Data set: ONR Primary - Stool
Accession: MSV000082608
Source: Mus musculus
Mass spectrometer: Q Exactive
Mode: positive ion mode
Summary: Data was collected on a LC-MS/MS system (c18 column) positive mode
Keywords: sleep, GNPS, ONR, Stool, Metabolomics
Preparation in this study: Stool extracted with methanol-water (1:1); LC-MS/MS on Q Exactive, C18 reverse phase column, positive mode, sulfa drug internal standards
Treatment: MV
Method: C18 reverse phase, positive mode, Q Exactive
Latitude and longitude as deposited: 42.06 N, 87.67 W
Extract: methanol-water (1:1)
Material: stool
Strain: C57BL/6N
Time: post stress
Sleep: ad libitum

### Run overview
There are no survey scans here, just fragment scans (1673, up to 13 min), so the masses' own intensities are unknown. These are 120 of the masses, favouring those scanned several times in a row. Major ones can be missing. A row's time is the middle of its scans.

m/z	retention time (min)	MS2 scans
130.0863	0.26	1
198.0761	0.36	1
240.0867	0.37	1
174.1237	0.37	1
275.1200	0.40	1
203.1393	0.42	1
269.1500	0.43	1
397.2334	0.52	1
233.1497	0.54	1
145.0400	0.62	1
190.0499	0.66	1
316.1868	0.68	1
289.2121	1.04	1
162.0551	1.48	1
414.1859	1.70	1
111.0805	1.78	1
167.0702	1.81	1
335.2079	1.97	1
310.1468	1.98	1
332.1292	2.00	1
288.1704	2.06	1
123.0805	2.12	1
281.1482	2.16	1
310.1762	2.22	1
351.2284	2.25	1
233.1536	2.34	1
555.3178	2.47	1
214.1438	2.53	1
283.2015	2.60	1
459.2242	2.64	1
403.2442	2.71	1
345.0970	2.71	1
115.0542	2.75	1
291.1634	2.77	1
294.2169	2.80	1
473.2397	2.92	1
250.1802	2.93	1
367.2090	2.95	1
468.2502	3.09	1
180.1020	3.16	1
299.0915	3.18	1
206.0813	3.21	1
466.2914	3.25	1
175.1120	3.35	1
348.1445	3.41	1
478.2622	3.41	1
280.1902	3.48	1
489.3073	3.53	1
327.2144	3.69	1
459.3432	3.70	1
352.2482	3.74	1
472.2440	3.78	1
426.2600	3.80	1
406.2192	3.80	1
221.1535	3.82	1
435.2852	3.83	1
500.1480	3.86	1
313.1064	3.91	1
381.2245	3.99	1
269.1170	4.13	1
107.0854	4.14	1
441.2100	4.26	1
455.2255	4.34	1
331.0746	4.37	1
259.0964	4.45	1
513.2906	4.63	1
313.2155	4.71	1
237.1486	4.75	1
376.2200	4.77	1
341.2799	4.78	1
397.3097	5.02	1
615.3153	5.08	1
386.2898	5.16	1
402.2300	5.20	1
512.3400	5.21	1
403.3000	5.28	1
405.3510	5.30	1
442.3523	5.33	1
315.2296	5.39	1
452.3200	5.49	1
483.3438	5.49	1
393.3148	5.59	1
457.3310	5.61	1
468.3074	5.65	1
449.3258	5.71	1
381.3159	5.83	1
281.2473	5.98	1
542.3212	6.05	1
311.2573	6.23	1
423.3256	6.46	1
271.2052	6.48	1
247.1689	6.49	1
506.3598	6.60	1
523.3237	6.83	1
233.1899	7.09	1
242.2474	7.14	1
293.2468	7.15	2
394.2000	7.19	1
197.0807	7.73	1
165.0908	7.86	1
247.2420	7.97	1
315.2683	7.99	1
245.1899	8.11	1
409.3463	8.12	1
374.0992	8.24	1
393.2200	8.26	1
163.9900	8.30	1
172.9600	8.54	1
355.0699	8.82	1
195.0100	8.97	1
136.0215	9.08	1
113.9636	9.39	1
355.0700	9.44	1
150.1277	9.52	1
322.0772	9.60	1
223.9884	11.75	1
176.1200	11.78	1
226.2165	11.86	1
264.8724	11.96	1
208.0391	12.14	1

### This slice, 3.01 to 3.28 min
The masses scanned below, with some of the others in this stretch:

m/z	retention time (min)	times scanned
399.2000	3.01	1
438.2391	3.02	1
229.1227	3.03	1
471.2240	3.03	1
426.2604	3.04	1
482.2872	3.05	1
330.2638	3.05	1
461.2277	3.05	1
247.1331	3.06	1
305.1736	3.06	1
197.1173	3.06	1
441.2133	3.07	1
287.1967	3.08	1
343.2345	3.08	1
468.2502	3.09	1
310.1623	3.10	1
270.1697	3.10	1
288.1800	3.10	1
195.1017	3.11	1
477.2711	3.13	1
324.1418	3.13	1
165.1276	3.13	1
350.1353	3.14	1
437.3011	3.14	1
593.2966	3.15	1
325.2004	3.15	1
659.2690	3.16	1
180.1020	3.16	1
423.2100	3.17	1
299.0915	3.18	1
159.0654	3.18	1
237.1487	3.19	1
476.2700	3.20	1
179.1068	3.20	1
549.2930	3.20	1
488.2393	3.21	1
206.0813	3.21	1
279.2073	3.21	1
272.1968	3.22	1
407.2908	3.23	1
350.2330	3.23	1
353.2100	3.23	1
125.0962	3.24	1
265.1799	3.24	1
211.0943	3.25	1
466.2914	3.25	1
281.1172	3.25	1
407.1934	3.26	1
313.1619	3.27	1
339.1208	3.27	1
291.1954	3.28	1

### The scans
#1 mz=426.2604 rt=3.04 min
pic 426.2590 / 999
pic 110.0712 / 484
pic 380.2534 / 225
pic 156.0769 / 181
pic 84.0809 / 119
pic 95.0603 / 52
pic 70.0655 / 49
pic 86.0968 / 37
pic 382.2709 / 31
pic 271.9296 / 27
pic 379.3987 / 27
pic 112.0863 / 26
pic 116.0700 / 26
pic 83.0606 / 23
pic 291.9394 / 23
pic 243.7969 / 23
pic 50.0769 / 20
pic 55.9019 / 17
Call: C21H36N3O6+ fits the precursor's mass; [M+H]+ of C21H35N3O6. Structure not assigned.
Annotated peaks: 426.2590 C21H36N3O6+ precursor | 382.2709 C20H36N3O4+ (CO2 lost) | 380.2534 C20H34N3O4+ (CH2O2 lost) | 156.0769 C6H10N3O2+ | 116.0700 C5H10NO2+ | 112.0863 C5H10N3+ | 110.0712 C5H8N3+ | 95.0603 C5H7N2+ | 86.0968 C5H12N+ | 84.0809 C5H10N+ | 83.0606 C4H7N2+ | 70.0655 C4H8N+

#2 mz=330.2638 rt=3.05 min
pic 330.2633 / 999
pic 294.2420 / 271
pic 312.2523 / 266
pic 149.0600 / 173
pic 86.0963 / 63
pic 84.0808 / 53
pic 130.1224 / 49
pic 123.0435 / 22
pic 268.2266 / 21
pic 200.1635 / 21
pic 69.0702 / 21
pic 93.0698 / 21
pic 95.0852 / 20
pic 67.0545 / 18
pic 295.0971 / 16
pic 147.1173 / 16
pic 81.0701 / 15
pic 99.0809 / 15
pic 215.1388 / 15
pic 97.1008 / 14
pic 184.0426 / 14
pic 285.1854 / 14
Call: C18H36NO4+; most likely C18H35NO4 as [M+H]+. No structure assigned.
Annotated peaks: 330.2633 C18H36NO4+ precursor | 312.2523 C18H34NO3+ (H2O lost) | 294.2420 C18H32NO2+ (2 H2O lost) | 268.2266 C16H30NO2+ (C2H6O2 lost) | 149.0600 C9H9O2+ | 147.1173 C11H15+ | 130.1224 C7H16NO+ | 123.0435 C7H7O2+ | 99.0809 C6H11O+ | 97.1008 C7H13+ | 95.0852 C7H11+ | 93.0698 C7H9+ | 86.0963 C5H12N+ | 84.0808 C5H10N+ | 81.0701 C6H9+ | 69.0702 C5H9+ | 67.0545 C5H7+
Structure candidates for C18H35NO4 [M+H]+, most likely first: CC1NC(CCCCCCCCCC(O)CC(=O)O)CCC1O, p=6% | CC(O)C1CCC(CCCCCCCCCC(O)CC(=O)O)N1, p=4% | not listed, p=90%

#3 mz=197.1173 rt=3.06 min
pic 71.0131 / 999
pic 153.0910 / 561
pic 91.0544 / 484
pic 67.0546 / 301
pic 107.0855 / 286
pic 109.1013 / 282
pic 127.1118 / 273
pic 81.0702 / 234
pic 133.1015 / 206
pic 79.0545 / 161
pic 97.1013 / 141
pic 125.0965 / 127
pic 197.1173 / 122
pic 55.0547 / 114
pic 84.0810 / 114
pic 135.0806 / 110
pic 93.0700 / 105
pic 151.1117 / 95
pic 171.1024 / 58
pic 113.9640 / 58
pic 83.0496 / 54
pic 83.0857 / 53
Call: The ion is best explained as C11H17O3+.
Annotated peaks: 197.1173 C11H17O3+ precursor | 171.1024 C9H15O3+ (C2H2 lost) | 153.0910 C9H13O2+ (C2H4O lost) | 151.1117 C10H15O+ (CH2O2 lost) | 135.0806 C9H11O+ (C2H6O2 lost) | 133.1015 C10H13+ (CH2O2 + H2O lost) | 127.1118 C8H15O+ (C3H2O2 lost) | 125.0965 C8H13O+ (C3H4O2 lost) | 109.1013 C8H13+ (C3H4O3 lost) | 107.0855 C8H11+ (C3H6O3 lost) | 97.1013 C7H13+ | 93.0700 C7H9+ | 91.0544 C7H7+ | 83.0857 C6H11+ | 83.0496 C5H7O+ | 81.0702 C6H9+ | 79.0545 C6H7+ | 71.0131 C3H3O2+ | 67.0546 C5H7+ | 55.0547 C4H7+

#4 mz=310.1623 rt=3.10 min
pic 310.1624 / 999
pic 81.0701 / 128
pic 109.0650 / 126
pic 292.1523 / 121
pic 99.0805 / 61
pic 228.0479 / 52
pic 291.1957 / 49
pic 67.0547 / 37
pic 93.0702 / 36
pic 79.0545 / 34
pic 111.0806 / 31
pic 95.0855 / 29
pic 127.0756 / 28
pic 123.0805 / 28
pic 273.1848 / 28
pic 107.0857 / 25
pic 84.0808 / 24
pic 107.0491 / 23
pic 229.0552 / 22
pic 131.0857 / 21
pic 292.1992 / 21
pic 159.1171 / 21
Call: C14H25NNaO5+; most likely C14H25NO5 as [M+Na]+. No structure assigned. This ion alone may not settle the call.
Annotated peaks: 310.1624 C14H25NNaO5+ precursor | 292.1523 C14H23NNaO4+ (H2O lost) | 159.1171 C12H15+ | 131.0857 C10H11+ | 127.0756 C7H11O2+ | 123.0805 C8H11O+ | 111.0806 C7H11O+ | 109.0650 C7H9O+ | 107.0857 C8H11+ | 107.0491 C7H7O+ | 99.0805 C6H11O+ | 95.0855 C7H11+ | 93.0702 C7H9+ | 84.0808 C5H10N+ | 81.0701 C6H9+ | 79.0545 C6H7+ | 67.0547 C5H7+

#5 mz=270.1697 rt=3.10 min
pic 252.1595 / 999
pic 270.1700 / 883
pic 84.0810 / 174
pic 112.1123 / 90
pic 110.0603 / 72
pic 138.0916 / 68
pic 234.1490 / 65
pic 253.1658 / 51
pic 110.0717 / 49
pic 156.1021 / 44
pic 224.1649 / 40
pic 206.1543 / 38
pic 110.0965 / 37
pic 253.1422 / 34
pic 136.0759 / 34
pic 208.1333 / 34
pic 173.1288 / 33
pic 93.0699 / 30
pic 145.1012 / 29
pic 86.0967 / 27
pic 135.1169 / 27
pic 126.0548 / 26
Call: Ion formula C14H24NO4+; adduct and structure open.
Annotated peaks: 270.1700 C14H24NO4+ precursor | 252.1595 C14H22NO3+ (H2O lost) | 234.1490 C14H20NO2+ (2 H2O lost) | 224.1649 C13H22NO2+ (CH2O2 lost) | 156.1021 C8H14NO2+ | 138.0916 C8H12NO+ | 112.1123 C7H14N+ | 110.0603 C6H8NO+ | 84.0810 C5H10N+

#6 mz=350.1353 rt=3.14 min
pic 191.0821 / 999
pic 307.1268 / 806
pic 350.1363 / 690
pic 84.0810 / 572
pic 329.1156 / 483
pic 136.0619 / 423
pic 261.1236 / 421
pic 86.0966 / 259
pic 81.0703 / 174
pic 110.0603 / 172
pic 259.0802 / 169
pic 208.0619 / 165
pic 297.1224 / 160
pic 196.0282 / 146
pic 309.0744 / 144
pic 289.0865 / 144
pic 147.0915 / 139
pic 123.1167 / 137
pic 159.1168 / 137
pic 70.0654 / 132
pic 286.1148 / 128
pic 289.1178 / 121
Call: Ion formula probably C16H20N3O6+. This scan alone may not settle the call.
Annotated peaks: 350.1363 C16H20N3O6+ precursor | 289.1178 C15H17N2O4+ (CH3NO2 lost) | 286.1148 C12H18N2O6+• | 261.1236 C14H17N2O3+ (C2H3NO3 lost) | 259.0802 C9H13N3O6+• | 191.0821 C10H11N2O2+ | 159.1168 C12H15+ | 147.0915 C9H11N2+ | 123.1167 C9H15+ | 110.0603 C6H8NO+ | 86.0966 C5H12N+ | 84.0810 C5H10N+ | 81.0703 C6H9+ | 70.0654 C4H8N+

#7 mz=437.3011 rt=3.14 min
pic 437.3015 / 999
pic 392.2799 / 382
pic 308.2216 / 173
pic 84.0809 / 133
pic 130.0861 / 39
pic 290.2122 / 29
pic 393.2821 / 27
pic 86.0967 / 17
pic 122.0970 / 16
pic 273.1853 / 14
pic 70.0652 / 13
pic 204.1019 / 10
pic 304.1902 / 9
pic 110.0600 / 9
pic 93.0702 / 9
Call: Mass differences fit CH3NO to 392.2799. Tentative formulas, best first: C24H41N2O5+ 0.71. If C24H41N2O5+: peaks explained: 392.2799 C23H38NO4+, 308.2216 C18H30NO3+, 290.2122 C18H28NO2+, 130.0861 C6H12NO2+, 122.0970 C8H12N+, 86.0967 C5H12N+, 84.0809 C5H10N+. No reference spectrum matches.

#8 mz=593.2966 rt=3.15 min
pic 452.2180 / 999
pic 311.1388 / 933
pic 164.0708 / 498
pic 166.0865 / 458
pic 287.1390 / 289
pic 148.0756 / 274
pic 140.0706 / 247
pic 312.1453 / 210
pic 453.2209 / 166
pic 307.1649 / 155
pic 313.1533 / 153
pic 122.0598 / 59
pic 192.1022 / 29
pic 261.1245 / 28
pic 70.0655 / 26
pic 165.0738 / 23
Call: C32H41N4O7+; most likely C32H40N4O7 as [M+H]+. No structure assigned. Likely class: Tetrapyrroles and derivatives.
Annotated peaks: 452.2180 C25H30N3O5+ | 313.1533 C18H21N2O3+ | 312.1453 C15H22NO6+ | 311.1388 C18H19N2O3+ | 307.1649 C16H23N2O4+ | 287.1390 C16H19N2O3+ | 166.0865 C9H12NO2+ | 164.0708 C9H10NO2+ | 148.0756 C9H10NO+ | 140.0706 C7H10NO2+ | 122.0598 C7H8NO+

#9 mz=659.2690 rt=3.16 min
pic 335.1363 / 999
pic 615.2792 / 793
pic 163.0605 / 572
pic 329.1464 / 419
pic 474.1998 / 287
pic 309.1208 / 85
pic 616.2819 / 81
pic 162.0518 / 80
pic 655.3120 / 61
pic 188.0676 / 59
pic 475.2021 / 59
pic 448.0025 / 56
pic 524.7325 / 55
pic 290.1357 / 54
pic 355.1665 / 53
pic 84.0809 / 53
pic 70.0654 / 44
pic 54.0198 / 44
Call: Ion formula probably C33H40N4NaO9+. Likely class: Tetrapyrroles and derivatives.
Annotated peaks: 615.2792 C32H40N4NaO7+ (CO2 lost) | 474.1998 C25H29N3NaO5+ | 84.0809 C5H10N+ | 70.0654 C4H8N+

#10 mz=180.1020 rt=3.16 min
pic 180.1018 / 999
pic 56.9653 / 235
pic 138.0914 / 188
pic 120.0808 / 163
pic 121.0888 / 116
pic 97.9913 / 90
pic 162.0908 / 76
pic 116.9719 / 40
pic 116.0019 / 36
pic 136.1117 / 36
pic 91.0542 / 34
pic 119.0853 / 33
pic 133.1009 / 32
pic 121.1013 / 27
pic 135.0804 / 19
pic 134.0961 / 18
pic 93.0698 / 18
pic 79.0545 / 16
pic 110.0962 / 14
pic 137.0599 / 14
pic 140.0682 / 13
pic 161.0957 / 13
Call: Ion formula C10H14NO2+; adduct and structure open.
Annotated peaks: 180.1018 C10H14NO2+ precursor | 162.0908 C10H12NO+ (H2O lost) | 138.0914 C8H12NO+ (C2H2O lost) | 137.0599 C8H9O2+ (C2H5N lost) | 136.1117 C9H14N+ (CO2 lost) | 135.0804 C9H11O+ (CH3NO lost) | 134.0961 C9H12N+ (CH2O2 lost) | 121.1013 C9H13+ (CHNO2 lost) | 121.0888 C8H11N+• | 120.0808 C8H10N+ (C2H4O2 lost) | 119.0853 C9H11+ (CH3NO2 lost) | 110.0962 C7H12N+ (C3H2O2 lost) | 93.0698 C7H9+ (C3H5NO2 lost) | 91.0542 C7H7+ (C3H7NO2 lost) | 79.0545 C6H7+

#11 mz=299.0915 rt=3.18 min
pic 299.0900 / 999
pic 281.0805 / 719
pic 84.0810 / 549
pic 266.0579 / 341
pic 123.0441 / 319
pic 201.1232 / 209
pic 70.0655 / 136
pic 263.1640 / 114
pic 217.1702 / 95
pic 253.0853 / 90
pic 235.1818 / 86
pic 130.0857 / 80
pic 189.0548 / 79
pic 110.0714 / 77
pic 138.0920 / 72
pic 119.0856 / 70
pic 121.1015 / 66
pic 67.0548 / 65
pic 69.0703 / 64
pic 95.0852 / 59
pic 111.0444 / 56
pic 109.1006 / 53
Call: Mass differences fit H2O to 281.0805, CH2O2 to 253.0853. Low-mass fragments fit 138.0920 C8H12NO+, 123.0441 C7H7O2+, 119.0856 C9H11+, 111.0444 C6H7O2+, 110.0714 C5H8N3+, 95.0852 C7H11+, 84.0810 C5H10N+, 70.0655 C4H8N+, 69.0703 C5H9+, 67.0548 C5H7+. Possible markers: 84.0810 (lysine or pipecolate immonium), 70.0655 (proline immonium). No formula scored well. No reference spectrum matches.

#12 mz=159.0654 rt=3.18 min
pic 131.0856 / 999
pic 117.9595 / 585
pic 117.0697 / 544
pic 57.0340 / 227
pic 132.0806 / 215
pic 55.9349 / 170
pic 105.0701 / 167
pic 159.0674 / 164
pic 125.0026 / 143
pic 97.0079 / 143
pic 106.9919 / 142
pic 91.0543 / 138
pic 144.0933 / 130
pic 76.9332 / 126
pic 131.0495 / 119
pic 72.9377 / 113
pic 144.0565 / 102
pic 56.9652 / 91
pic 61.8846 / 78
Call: Ion formula probably C7H11O4+. This scan alone may not settle the call.

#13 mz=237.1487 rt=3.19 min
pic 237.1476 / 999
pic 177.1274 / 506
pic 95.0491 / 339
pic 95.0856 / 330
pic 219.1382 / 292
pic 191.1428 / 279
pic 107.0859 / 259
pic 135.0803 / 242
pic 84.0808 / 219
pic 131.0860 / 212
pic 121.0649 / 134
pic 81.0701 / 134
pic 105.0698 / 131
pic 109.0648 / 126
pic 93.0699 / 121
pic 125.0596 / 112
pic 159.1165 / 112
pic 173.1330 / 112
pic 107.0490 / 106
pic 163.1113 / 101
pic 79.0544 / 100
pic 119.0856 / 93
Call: Mass differences fit H2O to 219.1382, CH2O2 to 191.1428, C2H4O2 to 177.1274, CH2O2 + H2O to 173.1330. Low-mass fragments fit 173.1330 C13H17+, 159.1165 C12H15+, 131.0860 C10H11+, 121.0649 C8H9O+, 119.0856 C9H11+, 109.0648 C7H9O+, 107.0859 C8H11+, 107.0490 C7H7O+, 105.0698 C8H9+, 95.0856 C7H11+, 95.0491 C6H7O+, 93.0699 C7H9+, 84.0808 C5H10N+, 81.0701 C6H9+, 79.0544 C6H7+. Possible markers: 84.0808 (lysine or pipecolate immonium). No formula scored well. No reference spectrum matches.

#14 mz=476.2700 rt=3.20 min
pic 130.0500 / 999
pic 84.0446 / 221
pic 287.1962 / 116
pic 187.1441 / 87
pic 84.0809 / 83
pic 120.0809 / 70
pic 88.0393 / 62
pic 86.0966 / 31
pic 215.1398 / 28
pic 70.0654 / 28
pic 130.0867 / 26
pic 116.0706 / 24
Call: Low-mass fragments fit 130.0500 C5H8NO3+, 120.0809 C8H10N+, 88.0393 C3H6NO2+, 84.0809 C5H10N+, 84.0446 C4H6NO+. Possible markers: 84.0446 (glutamate or glutamine fragment). No formula scored well. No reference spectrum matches.

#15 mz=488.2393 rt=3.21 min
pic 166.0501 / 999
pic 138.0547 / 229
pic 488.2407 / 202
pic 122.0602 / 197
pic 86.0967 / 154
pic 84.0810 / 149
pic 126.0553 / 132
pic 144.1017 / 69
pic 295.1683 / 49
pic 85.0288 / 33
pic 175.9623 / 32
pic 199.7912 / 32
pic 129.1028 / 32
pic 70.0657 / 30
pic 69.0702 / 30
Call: Low-mass fragments fit 126.0553 C6H8NO2+, 122.0602 C7H8NO+, 86.0967 C5H12N+, 84.0810 C5H10N+. Possible markers: 86.0967 (leucine or isoleucine immonium). Tentative formulas, best first: C25H34N3O7+ 0.46. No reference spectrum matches.

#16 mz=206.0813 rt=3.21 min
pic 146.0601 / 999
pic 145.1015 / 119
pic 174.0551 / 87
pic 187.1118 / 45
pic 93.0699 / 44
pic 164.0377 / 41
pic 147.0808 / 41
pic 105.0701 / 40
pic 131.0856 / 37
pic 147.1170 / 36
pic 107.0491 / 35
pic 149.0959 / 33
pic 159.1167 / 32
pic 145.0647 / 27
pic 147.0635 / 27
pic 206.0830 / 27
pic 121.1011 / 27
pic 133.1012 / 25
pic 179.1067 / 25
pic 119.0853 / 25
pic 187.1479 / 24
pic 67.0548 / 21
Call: C11H12NO3+; most likely C11H11NO3 as [M+H]+. No structure assigned.
Annotated peaks: 206.0830 C11H12NO3+ precursor | 174.0551 C10H8NO2+ (CH4O lost) | 147.0808 C10H11O+ (CHNO2 lost) | 146.0601 C9H8NO+ (C2H4O2 lost) | 105.0701 C8H9+ | 93.0699 C7H9+

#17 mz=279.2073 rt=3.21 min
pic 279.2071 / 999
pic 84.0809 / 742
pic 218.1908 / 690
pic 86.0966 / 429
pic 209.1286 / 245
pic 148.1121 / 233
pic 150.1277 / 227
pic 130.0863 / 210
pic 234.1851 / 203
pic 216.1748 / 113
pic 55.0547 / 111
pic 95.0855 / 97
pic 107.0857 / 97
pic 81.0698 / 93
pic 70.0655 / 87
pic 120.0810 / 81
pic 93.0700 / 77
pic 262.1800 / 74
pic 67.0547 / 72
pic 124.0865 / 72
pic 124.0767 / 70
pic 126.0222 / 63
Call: Ion formula probably C16H27N2O2+. This scan alone may not settle the call.
Annotated peaks: 279.2071 C16H27N2O2+ precursor | 262.1800 C16H24NO2+ (NH3 lost) | 234.1851 C15H24NO+ (CH3NO lost) | 218.1908 C15H24N+ (CH3NO2 lost) | 216.1748 C15H22N+ (CH5NO2 lost) | 209.1286 C11H17N2O2+ (C5H10 lost) | 150.1277 C10H16N+ | 148.1121 C10H14N+ | 130.0863 C6H12NO2+ | 120.0810 C8H10N+ | 107.0857 C8H11+ | 95.0855 C7H11+ | 93.0700 C7H9+ | 86.0966 C5H12N+ | 84.0809 C5H10N+ | 81.0698 C6H9+ | 70.0655 C4H8N+ | 67.0547 C5H7+ | 55.0547 C4H7+

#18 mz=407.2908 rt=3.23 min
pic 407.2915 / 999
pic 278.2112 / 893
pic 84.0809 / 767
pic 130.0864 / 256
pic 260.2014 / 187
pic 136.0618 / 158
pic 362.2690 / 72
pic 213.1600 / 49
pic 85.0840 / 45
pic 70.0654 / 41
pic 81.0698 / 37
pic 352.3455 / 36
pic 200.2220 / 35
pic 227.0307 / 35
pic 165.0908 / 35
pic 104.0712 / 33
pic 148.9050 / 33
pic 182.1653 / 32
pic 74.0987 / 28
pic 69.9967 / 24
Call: Low-mass fragments fit 136.0618 C5H6N5+, 130.0864 C6H12NO2+, 84.0809 C5H10N+. Possible markers: 136.0618 (protonated adenine), 84.0809 (lysine or pipecolate immonium). Tentative formulas, best first: C23H39N2O4+ 0.43. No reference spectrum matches.

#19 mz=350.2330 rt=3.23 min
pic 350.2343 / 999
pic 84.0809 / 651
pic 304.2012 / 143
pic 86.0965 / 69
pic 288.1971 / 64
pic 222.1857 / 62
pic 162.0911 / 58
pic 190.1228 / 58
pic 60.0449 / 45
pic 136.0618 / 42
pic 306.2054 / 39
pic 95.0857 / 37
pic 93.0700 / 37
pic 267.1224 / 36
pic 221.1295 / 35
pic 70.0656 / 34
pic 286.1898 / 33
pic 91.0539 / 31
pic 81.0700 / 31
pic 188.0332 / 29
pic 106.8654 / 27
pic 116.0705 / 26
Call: Ion formula probably C20H32NO4+.
Annotated peaks: 350.2343 C20H32NO4+ precursor | 288.1971 C18H26NO2+ (C2H6O2 lost) | 222.1857 C14H24NO+ | 190.1228 C12H16NO+ | 162.0911 C10H12NO+ | 95.0857 C7H11+ | 93.0700 C7H9+ | 91.0539 C7H7+ | 86.0965 C5H12N+ | 84.0809 C5H10N+ | 81.0700 C6H9+ | 70.0656 C4H8N+ | 60.0449 C2H6NO+

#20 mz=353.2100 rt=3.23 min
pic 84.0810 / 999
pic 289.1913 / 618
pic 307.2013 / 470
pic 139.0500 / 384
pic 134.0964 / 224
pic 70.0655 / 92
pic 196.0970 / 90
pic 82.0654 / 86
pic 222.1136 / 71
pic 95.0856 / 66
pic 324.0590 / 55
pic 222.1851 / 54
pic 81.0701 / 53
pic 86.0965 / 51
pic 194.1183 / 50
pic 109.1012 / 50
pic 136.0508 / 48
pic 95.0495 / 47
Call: Low-mass fragments fit 139.0500 C6H7N2O2+, 134.0964 C9H12N+, 109.1012 C8H13+, 95.0856 C7H11+, 86.0965 C5H12N+, 84.0810 C5H10N+, 82.0654 C5H8N+, 81.0701 C6H9+, 70.0655 C4H8N+. Possible markers: 84.0810 (lysine or pipecolate immonium). No formula scored well. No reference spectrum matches.

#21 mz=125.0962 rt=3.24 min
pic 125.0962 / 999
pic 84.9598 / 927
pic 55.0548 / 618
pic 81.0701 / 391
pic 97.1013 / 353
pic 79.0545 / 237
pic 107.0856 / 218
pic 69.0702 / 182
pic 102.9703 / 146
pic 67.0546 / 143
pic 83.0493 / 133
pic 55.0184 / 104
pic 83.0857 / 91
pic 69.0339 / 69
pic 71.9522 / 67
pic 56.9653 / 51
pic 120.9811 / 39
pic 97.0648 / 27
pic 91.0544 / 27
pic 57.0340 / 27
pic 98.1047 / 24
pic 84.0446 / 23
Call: C8H13O+; most likely C8H12O as [M+H]+. No structure assigned.
Annotated peaks: 125.0962 C8H13O+ precursor | 107.0856 C8H11+ (H2O lost) | 97.1013 C7H13+ (CO lost) | 83.0857 C6H11+ (C2H2O lost) | 83.0493 C5H7O+ (C3H6 lost) | 81.0701 C6H9+ (C2H4O lost) | 79.0545 C6H7+ (C2H6O lost) | 69.0702 C5H9+ (C3H4O lost) | 69.0339 C4H5O+ (C4H8 lost) | 67.0546 C5H7+ (C3H6O lost) | 55.0548 C4H7+ (C4H6O lost) | 55.0184 C3H3O+ (C5H10 lost)

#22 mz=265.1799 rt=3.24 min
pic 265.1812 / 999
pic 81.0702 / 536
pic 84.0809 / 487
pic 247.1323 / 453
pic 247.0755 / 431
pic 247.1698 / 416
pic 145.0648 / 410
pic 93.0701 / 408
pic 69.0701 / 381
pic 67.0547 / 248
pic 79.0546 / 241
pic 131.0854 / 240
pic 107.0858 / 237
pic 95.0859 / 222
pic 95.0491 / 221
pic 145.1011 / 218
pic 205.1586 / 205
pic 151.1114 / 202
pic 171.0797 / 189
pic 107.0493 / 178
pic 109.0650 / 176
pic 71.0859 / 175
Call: Mass differences fit H2O to 247.1698, C2H4O2 to 205.1586. Low-mass fragments fit 145.1011 C11H13+, 131.0854 C10H11+, 109.0650 C7H9O+, 107.0858 C8H11+, 107.0493 C7H7O+, 95.0859 C7H11+, 95.0491 C6H7O+, 93.0701 C7H9+, 84.0809 C5H10N+, 81.0702 C6H9+, 79.0546 C6H7+, 71.0859 C5H11+, 69.0701 C5H9+, 67.0547 C5H7+. Possible markers: 84.0809 (lysine or pipecolate immonium). No formula scored well. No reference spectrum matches.

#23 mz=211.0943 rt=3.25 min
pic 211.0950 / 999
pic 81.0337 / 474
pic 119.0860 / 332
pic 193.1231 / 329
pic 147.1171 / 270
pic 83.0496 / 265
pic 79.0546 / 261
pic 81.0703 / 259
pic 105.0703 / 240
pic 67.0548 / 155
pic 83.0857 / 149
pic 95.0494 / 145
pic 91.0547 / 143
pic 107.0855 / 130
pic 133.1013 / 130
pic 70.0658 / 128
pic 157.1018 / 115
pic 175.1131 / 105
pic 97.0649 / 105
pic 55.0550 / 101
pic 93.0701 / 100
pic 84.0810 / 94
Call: Low-mass fragments fit 97.0649 C6H9O+, 83.0857 C6H11+, 83.0496 C5H7O+, 81.0703 C6H9+, 70.0658 C4H8N+, 67.0548 C5H7+, 55.0550 C4H7+. Possible markers: 70.0658 (proline immonium). No formula scored well. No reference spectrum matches.

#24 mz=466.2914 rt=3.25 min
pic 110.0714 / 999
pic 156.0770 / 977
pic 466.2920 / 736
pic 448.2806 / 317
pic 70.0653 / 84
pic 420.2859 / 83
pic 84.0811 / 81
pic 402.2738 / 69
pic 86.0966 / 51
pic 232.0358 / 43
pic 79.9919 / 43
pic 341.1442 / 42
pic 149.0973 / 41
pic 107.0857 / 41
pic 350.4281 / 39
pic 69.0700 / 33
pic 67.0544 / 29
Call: C24H40N3O6+; most likely C24H39N3O6 as [M+H]+. No structure assigned.
Annotated peaks: 466.2920 C24H40N3O6+ precursor | 448.2806 C24H38N3O5+ (H2O lost) | 420.2859 C23H38N3O4+ (CH2O2 lost) | 402.2738 C23H36N3O3+ (CH2O2 + H2O lost) | 232.0358 C10H6N3O4+ | 156.0770 C6H10N3O2+ | 110.0714 C5H8N3+ | 107.0857 C8H11+ | 86.0966 C5H12N+ | 84.0811 C5H10N+ | 70.0653 C4H8N+

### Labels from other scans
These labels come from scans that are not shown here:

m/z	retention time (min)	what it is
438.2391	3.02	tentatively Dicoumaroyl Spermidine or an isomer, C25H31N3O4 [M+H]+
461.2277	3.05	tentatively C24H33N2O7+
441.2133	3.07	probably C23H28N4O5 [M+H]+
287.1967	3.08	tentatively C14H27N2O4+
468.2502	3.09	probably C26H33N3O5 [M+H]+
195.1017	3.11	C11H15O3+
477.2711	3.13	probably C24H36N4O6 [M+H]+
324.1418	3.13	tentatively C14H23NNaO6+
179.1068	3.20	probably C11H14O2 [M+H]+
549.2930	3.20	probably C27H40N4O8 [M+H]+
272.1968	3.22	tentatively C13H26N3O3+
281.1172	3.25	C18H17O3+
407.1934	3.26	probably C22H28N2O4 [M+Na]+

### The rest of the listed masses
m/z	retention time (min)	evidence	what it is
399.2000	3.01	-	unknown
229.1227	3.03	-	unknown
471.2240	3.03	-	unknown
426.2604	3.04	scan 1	probably C21H35N3O6 [M+H]+
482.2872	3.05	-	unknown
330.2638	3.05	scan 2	probably C18H35NO4 [M+H]+
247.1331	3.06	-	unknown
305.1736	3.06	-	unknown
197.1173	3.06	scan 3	C11H17O3+
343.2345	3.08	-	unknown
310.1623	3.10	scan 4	probably C14H25NO5 [M+Na]+
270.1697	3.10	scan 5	C14H24NO4+
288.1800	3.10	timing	probably [M+H]+ of the molecule that gives 310.1623 (C14H25NO5)
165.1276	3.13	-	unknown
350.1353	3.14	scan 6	tentatively C16H20N3O6+
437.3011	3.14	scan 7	unknown
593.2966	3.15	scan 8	probably C32H40N4O7 [M+H]+
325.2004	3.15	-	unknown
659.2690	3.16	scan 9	tentatively C33H40N4NaO9+
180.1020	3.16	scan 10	C10H14NO2+
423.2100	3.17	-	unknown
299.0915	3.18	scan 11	unknown
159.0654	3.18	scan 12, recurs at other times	tentatively C7H11O4+ (perhaps background, or a peak's tail)
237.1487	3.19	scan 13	unknown
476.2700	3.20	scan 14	unknown
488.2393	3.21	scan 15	unknown
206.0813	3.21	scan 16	probably C11H11NO3 [M+H]+
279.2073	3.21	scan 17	tentatively C16H27N2O2+
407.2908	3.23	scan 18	unknown
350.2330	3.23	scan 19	tentatively C20H32NO4+
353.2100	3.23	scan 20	unknown
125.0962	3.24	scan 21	probably C8H12O [M+H]+
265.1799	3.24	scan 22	unknown
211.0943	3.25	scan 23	unknown
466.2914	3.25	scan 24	probably C24H39N3O6 [M+H]+
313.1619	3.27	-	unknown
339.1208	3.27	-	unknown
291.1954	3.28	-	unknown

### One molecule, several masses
- At 3.10 min, 2 masses probably come from one molecule, C14H25NO5: 310.1623 [M+Na]+ and 288.1800 [M+H]+.